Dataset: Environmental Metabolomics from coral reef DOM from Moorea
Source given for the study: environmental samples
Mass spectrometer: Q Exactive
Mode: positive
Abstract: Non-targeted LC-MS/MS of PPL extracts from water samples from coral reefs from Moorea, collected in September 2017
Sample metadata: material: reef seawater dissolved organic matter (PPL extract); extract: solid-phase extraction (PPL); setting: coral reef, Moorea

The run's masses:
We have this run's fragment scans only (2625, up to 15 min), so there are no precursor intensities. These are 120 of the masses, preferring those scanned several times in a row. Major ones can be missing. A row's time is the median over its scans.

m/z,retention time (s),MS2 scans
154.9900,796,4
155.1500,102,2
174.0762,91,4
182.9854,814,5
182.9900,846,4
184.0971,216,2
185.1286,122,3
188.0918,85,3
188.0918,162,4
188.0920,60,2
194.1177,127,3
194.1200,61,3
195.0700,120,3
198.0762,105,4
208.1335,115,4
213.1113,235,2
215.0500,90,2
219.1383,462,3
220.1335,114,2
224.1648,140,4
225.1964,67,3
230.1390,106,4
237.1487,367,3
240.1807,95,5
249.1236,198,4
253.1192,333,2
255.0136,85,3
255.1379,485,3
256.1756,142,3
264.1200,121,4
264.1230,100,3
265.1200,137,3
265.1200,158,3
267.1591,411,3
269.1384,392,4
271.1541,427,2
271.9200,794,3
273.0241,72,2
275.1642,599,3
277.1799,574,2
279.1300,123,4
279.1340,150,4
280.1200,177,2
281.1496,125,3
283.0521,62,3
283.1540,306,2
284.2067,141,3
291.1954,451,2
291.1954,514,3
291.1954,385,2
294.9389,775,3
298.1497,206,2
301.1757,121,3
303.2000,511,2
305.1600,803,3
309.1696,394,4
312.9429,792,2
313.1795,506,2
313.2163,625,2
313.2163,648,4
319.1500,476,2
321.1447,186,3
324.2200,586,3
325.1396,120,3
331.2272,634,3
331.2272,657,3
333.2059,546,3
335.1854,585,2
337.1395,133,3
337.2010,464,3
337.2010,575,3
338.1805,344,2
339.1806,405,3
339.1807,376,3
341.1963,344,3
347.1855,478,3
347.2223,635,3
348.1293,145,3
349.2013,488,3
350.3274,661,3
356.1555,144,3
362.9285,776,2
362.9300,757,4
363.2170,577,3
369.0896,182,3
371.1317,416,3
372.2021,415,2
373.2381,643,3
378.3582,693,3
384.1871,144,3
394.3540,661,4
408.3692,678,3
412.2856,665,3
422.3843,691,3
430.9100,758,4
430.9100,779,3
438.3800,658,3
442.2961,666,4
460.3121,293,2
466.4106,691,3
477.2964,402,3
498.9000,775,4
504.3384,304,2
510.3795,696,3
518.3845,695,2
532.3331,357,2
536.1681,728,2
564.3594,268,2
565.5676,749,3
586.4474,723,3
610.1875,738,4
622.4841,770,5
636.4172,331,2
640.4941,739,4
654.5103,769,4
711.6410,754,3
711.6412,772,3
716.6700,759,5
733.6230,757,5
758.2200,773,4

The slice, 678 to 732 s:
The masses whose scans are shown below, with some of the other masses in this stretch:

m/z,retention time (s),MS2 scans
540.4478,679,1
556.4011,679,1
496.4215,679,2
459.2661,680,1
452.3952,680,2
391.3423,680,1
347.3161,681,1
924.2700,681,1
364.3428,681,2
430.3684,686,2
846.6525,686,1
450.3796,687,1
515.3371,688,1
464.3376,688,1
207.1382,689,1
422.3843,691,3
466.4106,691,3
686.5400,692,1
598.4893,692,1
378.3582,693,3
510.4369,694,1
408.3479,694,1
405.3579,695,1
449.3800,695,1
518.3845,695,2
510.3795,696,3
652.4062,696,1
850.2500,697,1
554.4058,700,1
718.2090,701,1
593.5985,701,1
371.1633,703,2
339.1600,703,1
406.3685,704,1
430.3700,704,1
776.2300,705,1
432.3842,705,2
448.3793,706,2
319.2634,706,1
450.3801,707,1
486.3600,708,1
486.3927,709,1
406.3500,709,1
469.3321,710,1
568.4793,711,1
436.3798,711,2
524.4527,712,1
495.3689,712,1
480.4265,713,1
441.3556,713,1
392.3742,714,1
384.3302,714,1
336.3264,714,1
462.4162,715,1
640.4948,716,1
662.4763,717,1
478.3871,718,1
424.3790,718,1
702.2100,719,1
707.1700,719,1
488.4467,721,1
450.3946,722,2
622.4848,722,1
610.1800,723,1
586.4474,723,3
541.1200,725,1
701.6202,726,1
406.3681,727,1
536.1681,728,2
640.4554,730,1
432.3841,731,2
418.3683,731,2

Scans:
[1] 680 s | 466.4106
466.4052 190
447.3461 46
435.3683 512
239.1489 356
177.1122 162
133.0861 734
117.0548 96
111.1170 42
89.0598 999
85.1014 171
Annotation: Likely formula C25H52O6 ([M+NH4]+, ion C25H56NO6+).
Annotated peaks: 435.3683 C24H51O6+ (loss of CH5N); 239.1489 C10H23O6+; 117.0548 C5H9O3+; 111.1170 C8H15+; 85.1014 C6H13+
Ranked candidates for C25H52O6 [M+NH4]+: CCCCCCCCCCCCCCCOCCOCCOCCOCCOCCO: 0.46; not listed: 0.54

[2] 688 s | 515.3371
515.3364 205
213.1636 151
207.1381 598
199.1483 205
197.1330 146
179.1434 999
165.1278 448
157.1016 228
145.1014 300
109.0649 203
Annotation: Ion formula C31H47O6+; adduct and structure open.
Annotated peaks: 515.3364 precursor; 213.1636 C16H21+; 207.1381 C13H19O2+; 199.1483 C15H19+; 197.1330 C15H17+; 179.1434 C12H19O+; 165.1278 C11H17O+; 157.1016 C12H13+; 109.0649 C7H9O+

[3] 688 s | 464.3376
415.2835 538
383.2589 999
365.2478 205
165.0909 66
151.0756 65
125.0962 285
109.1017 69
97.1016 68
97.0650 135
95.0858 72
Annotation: Likely formula C27H42O5 ([M+NH4]+, ion C27H46NO5+).
Annotated peaks: 415.2835 C26H39O4+; 383.2589 C25H35O3+; 365.2478 C25H33O2+; 165.0909 C10H13O2+; 151.0756 C9H11O2+; 125.0962 C8H13O+; 109.1017 C8H13+; 97.1016 C7H13+; 97.0650 C6H9O+; 95.0858 C7H11+

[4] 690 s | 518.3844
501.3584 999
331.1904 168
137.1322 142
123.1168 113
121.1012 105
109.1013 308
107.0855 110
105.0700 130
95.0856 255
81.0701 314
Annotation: Likely formula C31H48O5 ([M+NH4]+, ion C31H52NO5+).
Annotated peaks: 501.3584 C31H49O5+ (loss of NH3); 331.1904 C20H27O4+; 137.1322 C10H17+; 123.1168 C9H15+; 121.1012 C9H13+; 109.1013 C8H13+; 107.0855 C8H11+; 105.0700 C8H9+; 95.0856 C7H11+; 81.0701 C6H9+

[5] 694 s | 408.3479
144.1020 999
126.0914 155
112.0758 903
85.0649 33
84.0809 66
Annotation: Ion formula C25H46NO3+; adduct and structure open.
Annotated peaks: 144.1020 C7H14NO2+; 126.0914 C7H12NO+; 112.0758 C6H10NO+; 84.0809 C5H10N+

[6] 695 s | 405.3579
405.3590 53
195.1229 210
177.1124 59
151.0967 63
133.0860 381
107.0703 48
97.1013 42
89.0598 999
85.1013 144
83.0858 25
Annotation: Ion formula C23H49O5+; adduct and structure open.
Annotated peaks: 405.3590 precursor; 195.1229 C8H19O5+; 151.0967 C6H15O4+; 107.0703 C4H11O3+; 97.1013 C7H13+; 85.1013 C6H13+

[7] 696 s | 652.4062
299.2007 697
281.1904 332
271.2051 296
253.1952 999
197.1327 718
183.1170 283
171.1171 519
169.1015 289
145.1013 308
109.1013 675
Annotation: Likely formula C35H54O10 ([M+NH4]+, ion C35H58NO10+).
Annotated peaks: 299.2007 C20H27O2+; 281.1904 C20H25O+; 271.2051 C19H27O+; 253.1952 C19H25+; 197.1327 C15H17+; 183.1170 C14H15+; 171.1171 C13H15+; 169.1015 C13H13+; 109.1013 C8H13+

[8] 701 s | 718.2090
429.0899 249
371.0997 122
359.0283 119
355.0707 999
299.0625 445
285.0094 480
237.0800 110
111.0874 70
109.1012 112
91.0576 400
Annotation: Likely siloxane background ion.

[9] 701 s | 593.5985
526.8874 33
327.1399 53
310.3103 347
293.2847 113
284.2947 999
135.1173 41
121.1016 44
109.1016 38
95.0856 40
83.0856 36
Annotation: Likely formula C38H76N2O2 ([M+H]+, ion C38H77N2O2+).
Annotated peaks: 310.3103 C20H40NO+; 293.2847 C20H37O+; 284.2947 C18H38NO+; 135.1173 C10H15+; 121.1016 C9H13+; 95.0856 C7H11+

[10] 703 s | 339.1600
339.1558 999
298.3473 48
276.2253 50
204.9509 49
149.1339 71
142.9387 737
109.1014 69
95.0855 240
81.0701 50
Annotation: Low-mass fragments fit 109.1014 C8H13+, 95.0855 C7H11+, 81.0701 C6H9+.

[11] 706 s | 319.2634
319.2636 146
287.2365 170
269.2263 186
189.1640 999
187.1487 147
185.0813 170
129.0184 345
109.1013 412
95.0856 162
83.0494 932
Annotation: Ion formula C21H35O2+; adduct and structure open.
Annotated peaks: 319.2636 precursor; 287.2365 C20H31O+ (loss of CH4O); 269.2263 C20H29+; 189.1640 C14H21+; 187.1487 C14H19+; 109.1013 C8H13+; 95.0856 C7H11+; 83.0494 C5H7O+

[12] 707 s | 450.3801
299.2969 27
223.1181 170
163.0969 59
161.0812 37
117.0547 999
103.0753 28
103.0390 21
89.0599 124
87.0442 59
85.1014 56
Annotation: [M+NH4]+ of C24H48O6; probably methyl 2-[2-[2-(2-pentadecoxyethoxy)ethoxy]ethoxy]acetate, CCCCCCCCCCCCCCCOCCOCCOCCOCC(=O)OC or a near isomer.
Annotated peaks: 223.1181 C9H19O6+; 163.0969 C7H15O4+; 117.0547 C5H9O3+; 87.0442 C4H7O2+; 85.1014 C6H13+

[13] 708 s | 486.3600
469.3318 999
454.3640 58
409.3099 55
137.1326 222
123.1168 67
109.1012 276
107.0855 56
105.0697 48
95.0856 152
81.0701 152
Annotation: Likely formula C30H44O4 ([M+NH4]+, ion C30H48NO4+).
Annotated peaks: 469.3318 C30H45O4+ (loss of NH3); 409.3099 C28H41O2+ (loss of C2H7NO2); 137.1326 C10H17+; 123.1168 C9H15+; 109.1012 C8H13+; 107.0855 C8H11+; 105.0697 C8H9+; 95.0856 C7H11+; 81.0701 C6H9+

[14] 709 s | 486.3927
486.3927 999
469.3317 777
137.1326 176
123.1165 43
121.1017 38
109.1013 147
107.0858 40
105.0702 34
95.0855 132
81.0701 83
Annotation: Tentative composition C29H53NNaO3+. Another ion of the same compound would help confirm this.

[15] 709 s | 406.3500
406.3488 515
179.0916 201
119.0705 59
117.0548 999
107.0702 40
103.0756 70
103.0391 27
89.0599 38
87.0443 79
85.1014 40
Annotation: Low-mass fragments fit 119.0705 C5H11O3+, 117.0548 C5H9O3+, 103.0756 C5H11O2+, 87.0443 C4H7O2+.

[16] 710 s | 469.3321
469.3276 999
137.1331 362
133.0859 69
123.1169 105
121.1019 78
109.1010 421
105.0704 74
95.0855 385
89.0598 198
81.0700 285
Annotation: Comes out with scan 13, and together they fit one molecule, C30H44O4, as [M+NH4]+ there and [M+H]+ here. Going by this scan only: Low-mass fragments fit 137.1331 C10H17+, 133.0859 C6H13O3+, 123.1169 C9H15+, 121.1019 C9H13+, 109.1010 C8H13+, 105.0704 C8H9+, 95.0855 C7H11+, 89.0598 C4H9O2+, 81.0700 C6H9+. Often a marker: 133.0859 (polyethylene glycol unit), 89.0598 (polyethylene glycol unit); isomers are possible.

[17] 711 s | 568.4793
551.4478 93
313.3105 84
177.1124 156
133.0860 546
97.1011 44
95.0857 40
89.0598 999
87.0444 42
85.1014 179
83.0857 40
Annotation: Tentatively CCCCCCCCCCCCCCCCOCCOCCOCCOCCOCCOCCOCCO or a related isomer (C30H62O8, [M+NH4]+). Class: Organooxygen compounds.
Annotated peaks: 97.1011 C7H13+; 87.0444 C4H7O2+; 85.1014 C6H13+; 83.0857 C6H11+

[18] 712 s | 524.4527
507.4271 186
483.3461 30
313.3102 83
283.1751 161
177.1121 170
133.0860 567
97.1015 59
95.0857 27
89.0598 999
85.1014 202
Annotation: Tentatively CCCCCCCCCCCCCCCCOCCOCCOCCOCCOCCOCCO or a related isomer (C28H58O7, [M+NH4]+).
Annotated peaks: 507.4271 C28H59O7+ (loss of NH3); 283.1751 C12H27O7+; 97.1015 C7H13+; 85.1014 C6H13+

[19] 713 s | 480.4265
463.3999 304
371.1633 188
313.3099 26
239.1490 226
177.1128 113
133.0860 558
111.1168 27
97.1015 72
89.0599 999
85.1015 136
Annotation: Tentatively 2-[2-[2-[2-(2-hexadecoxyethoxy)ethoxy]ethoxy]ethoxy]ethanol, CCCCCCCCCCCCCCCCOCCOCCOCCOCCOCCO or a related isomer (C26H54O6, [M+NH4]+).
Annotated peaks: 463.3999 C26H55O6+ (loss of NH3); 239.1490 C10H23O6+; 97.1015 C7H13+; 85.1015 C6H13+

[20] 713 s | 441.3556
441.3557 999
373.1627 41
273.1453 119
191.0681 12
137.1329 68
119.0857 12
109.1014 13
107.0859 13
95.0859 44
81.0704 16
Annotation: Ion formula C24H50NaO5+; adduct and structure open. Another ion of the same compound would help confirm this.

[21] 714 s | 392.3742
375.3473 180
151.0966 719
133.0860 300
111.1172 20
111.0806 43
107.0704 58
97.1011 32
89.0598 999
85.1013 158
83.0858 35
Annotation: [M+NH4]+ of C22H46O4; probably 2-[2-(2-hexadecoxyethoxy)ethoxy]ethanol, CCCCCCCCCCCCCCCCOCCOCCOCCO or a near isomer.
Annotated peaks: 375.3473 C22H47O4+ (loss of NH3); 151.0966 C6H15O4+; 111.0806 C7H11O+; 107.0704 C4H11O3+; 85.1013 C6H13+

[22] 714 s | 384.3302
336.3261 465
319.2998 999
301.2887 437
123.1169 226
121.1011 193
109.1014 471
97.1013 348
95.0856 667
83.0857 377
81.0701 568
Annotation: Likely formula C23H45NOS ([M+H]+, ion C23H46NOS+).
Annotated peaks: 336.3261 C22H42NO+ (loss of CH4S); 319.2998 C22H39O+; 301.2887 C22H37+; 123.1169 C9H15+; 121.1011 C9H13+; 109.1014 C8H13+; 97.1013 C7H13+; 95.0856 C7H11+; 83.0857 C6H11+; 81.0701 C6H9+

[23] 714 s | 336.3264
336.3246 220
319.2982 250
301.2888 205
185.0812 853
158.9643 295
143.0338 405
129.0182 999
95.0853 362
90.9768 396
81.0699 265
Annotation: Ion formula C22H42NO+; adduct and structure open. This scan alone may not settle the call.

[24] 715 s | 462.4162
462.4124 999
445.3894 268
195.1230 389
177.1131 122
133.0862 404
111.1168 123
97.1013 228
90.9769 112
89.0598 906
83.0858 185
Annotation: Mass differences fit NH3 to 445.3894. Low-mass fragments fit 133.0862 C6H13O3+, 111.1168 C8H15+, 97.1013 C7H13+, 89.0598 C4H9O2+, 83.0858 C6H11+. Often a marker: 133.0862 (polyethylene glycol unit), 89.0598 (polyethylene glycol unit); isomers are possible.

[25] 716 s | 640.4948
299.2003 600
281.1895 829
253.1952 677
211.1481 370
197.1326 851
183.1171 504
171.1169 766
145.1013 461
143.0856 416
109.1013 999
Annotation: Ranked ion formulas (unconfirmed): C40H66NO5+, score 0.77. The first would be C40H62O5 as [M+NH4]+. If C40H66NO5+: assigned product ions: 299.2003 C20H27O2+, 281.1895 C20H25O+, 253.1952 C19H25+, 211.1481 C16H19+, 197.1326 C15H17+, 183.1171 C14H15+, 171.1169 C13H15+, 143.0856 C11H11+, 109.1013 C8H13+.

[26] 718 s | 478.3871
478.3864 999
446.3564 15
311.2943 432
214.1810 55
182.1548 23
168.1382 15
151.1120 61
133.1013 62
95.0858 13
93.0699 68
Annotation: Ion formula C27H53NNaO4+; adduct and structure open. Another ion of the same compound would help confirm this.
Annotated peaks: 478.3864 precursor; 311.2943 C20H39O2+; 214.1810 C12H24NO2+; 182.1548 C11H20NO+; 151.1120 C10H15O+; 133.1013 C10H13+; 93.0699 C7H9+

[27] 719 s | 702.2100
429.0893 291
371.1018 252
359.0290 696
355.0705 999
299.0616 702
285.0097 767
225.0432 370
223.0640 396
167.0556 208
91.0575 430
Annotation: Likely siloxane background ion.

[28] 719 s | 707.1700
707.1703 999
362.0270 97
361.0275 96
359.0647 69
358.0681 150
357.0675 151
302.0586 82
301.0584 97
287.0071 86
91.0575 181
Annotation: Not annotated.

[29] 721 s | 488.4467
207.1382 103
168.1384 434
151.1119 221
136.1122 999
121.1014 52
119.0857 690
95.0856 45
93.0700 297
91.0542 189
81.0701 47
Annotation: Tentative composition C32H58NO2+.
Annotated peaks: 207.1382 C13H19O2+; 168.1384 C10H18NO+; 151.1119 C10H15O+; 136.1122 C9H14N+; 121.1014 C9H13+; 119.0857 C9H11+; 95.0856 C7H11+; 93.0700 C7H9+; 91.0542 C7H7+; 81.0701 C6H9+

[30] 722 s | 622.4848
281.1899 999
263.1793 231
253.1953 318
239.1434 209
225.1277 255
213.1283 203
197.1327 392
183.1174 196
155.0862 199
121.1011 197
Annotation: Ranked ion formulas (unconfirmed): C40H64NO4+, score 0.50. If C40H64NO4+: fragments: 281.1899 C20H25O+, 263.1793 C20H23+, 253.1953 C19H25+, 239.1434 C17H19O+, 225.1277 C16H17O+, 213.1283 C15H17O+, 197.1327 C15H17+, 183.1174 C14H15+, 155.0862 C12H11+, 121.1011 C9H13+.

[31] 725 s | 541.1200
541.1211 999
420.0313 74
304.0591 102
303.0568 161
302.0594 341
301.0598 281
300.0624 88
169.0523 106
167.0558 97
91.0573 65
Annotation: Unknown.

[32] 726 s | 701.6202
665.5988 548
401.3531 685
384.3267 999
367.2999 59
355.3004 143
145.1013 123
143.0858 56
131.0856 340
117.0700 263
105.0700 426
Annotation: Tentatively CCCCCCC(O)CCCCCCCCCCC(=O)NCc1cccc(CNC(=O)CCCCCCCCCCC(O)CCCCCC)c1 or a related isomer (C44H80N2O4, [M+H]+). Class: Fatty Acyls.
Annotated peaks: 665.5988 C44H77N2O2+ (loss of 2 H2O); 401.3531 C26H45N2O+; 384.3267 C26H42NO+; 367.2999 C26H39O+; 355.3004 C25H39O+; 143.0858 C11H11+; 117.0700 C9H9+; 105.0700 C8H9+

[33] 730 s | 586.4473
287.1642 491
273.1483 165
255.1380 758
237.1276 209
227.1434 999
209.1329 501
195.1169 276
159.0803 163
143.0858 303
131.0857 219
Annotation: Tentative composition C36H60NO5+.
Annotated peaks: 287.1642 C18H23O3+; 273.1483 C17H21O3+; 255.1380 C17H19O2+; 237.1276 C17H17O+; 227.1434 C16H19O+; 209.1329 C16H17+; 195.1169 C15H15+; 159.0803 C11H11O+; 143.0858 C11H11+

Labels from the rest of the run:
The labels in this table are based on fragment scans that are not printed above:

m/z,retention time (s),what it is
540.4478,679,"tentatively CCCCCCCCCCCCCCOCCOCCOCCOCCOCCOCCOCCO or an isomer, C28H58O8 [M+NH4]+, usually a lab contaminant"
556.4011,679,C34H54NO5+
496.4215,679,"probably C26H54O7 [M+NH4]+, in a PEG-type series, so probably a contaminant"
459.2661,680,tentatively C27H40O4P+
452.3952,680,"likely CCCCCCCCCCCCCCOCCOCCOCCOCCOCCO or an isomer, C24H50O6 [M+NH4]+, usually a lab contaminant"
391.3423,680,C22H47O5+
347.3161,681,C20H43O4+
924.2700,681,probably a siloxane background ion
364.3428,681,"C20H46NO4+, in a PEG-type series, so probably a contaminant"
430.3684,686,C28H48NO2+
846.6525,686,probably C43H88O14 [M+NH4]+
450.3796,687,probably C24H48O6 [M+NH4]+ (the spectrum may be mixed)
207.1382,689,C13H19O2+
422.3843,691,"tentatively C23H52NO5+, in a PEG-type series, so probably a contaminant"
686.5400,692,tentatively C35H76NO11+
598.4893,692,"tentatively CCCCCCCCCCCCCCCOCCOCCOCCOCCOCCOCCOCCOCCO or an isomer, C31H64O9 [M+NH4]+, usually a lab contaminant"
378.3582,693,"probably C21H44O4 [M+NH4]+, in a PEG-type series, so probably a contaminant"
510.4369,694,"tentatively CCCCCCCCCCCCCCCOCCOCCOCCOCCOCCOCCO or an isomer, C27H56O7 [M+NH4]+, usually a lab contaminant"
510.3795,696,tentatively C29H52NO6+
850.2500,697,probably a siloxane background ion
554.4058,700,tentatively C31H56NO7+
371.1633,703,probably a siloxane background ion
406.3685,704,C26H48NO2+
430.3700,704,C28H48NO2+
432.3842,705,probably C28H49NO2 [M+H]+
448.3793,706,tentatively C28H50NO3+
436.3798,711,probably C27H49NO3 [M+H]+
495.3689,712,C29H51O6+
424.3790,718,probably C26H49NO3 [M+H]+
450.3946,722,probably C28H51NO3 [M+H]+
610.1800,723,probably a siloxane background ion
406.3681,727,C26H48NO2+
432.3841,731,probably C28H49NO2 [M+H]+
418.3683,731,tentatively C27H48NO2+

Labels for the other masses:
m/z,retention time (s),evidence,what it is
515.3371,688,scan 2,C31H47O6+
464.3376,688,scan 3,probably C27H42O5 [M+NH4]+
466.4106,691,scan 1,"probably C25H52O6 [M+NH4]+, in a PEG-type series, so probably a contaminant"
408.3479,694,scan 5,C25H46NO3+
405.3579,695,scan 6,C23H49O5+
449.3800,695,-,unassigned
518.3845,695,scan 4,probably C31H48O5 [M+NH4]+
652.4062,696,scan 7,probably C35H54O10 [M+NH4]+
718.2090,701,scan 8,probably a siloxane background ion
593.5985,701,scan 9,probably C38H76N2O2 [M+H]+
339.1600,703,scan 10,unassigned
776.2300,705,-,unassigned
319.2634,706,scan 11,C21H35O2+
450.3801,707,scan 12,"likely methyl 2-[2-[2-(2-pentadecoxyethoxy)ethoxy]ethoxy]acetate or an isomer, C24H48O6 [M+NH4]+, usually a lab contaminant"
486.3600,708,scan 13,probably C30H44O4 [M+NH4]+
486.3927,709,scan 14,tentatively C29H53NNaO3+
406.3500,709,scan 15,unassigned
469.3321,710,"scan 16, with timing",probably [M+H]+ of the molecule that gives 486.3600 (C30H44O4)
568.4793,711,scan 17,"tentatively CCCCCCCCCCCCCCCCOCCOCCOCCOCCOCCOCCOCCO or an isomer, C30H62O8 [M+NH4]+, usually a lab contaminant"
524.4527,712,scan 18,"tentatively CCCCCCCCCCCCCCCCOCCOCCOCCOCCOCCOCCO or an isomer, C28H58O7 [M+NH4]+, usually a lab contaminant"
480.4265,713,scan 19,"tentatively 2-[2-[2-[2-(2-hexadecoxyethoxy)ethoxy]ethoxy]ethoxy]ethanol or an isomer, C26H54O6 [M+NH4]+, usually a lab contaminant"
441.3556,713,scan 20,probably C24H50NaO5+
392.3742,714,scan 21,"likely 2-[2-(2-hexadecoxyethoxy)ethoxy]ethanol or an isomer, C22H46O4 [M+NH4]+, usually a lab contaminant"
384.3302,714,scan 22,probably C23H45NOS [M+H]+
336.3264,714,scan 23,probably C22H42NO+
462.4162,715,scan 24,unassigned
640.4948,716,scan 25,unassigned
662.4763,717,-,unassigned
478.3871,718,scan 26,probably C27H53NNaO4+
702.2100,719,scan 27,probably a siloxane background ion
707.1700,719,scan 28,unassigned
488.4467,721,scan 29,tentatively C32H58NO2+
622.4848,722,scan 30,unassigned
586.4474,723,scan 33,tentatively C36H60NO5+
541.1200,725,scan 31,unassigned
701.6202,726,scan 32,"tentatively CCCCCCC(O)CCCCCCCCCCC(=O)NCc1cccc(CNC(=O)CCCCCCCCCCC(O)CCCCCC)c1 or an isomer, C44H80N2O4 [M+H]+, usually a lab contaminant"
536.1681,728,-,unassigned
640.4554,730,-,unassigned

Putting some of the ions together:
- At 708 s, 2 masses probably come from one molecule, C30H44O4: 486.3600 [M+NH4]+ and 469.3321 [M+H]+.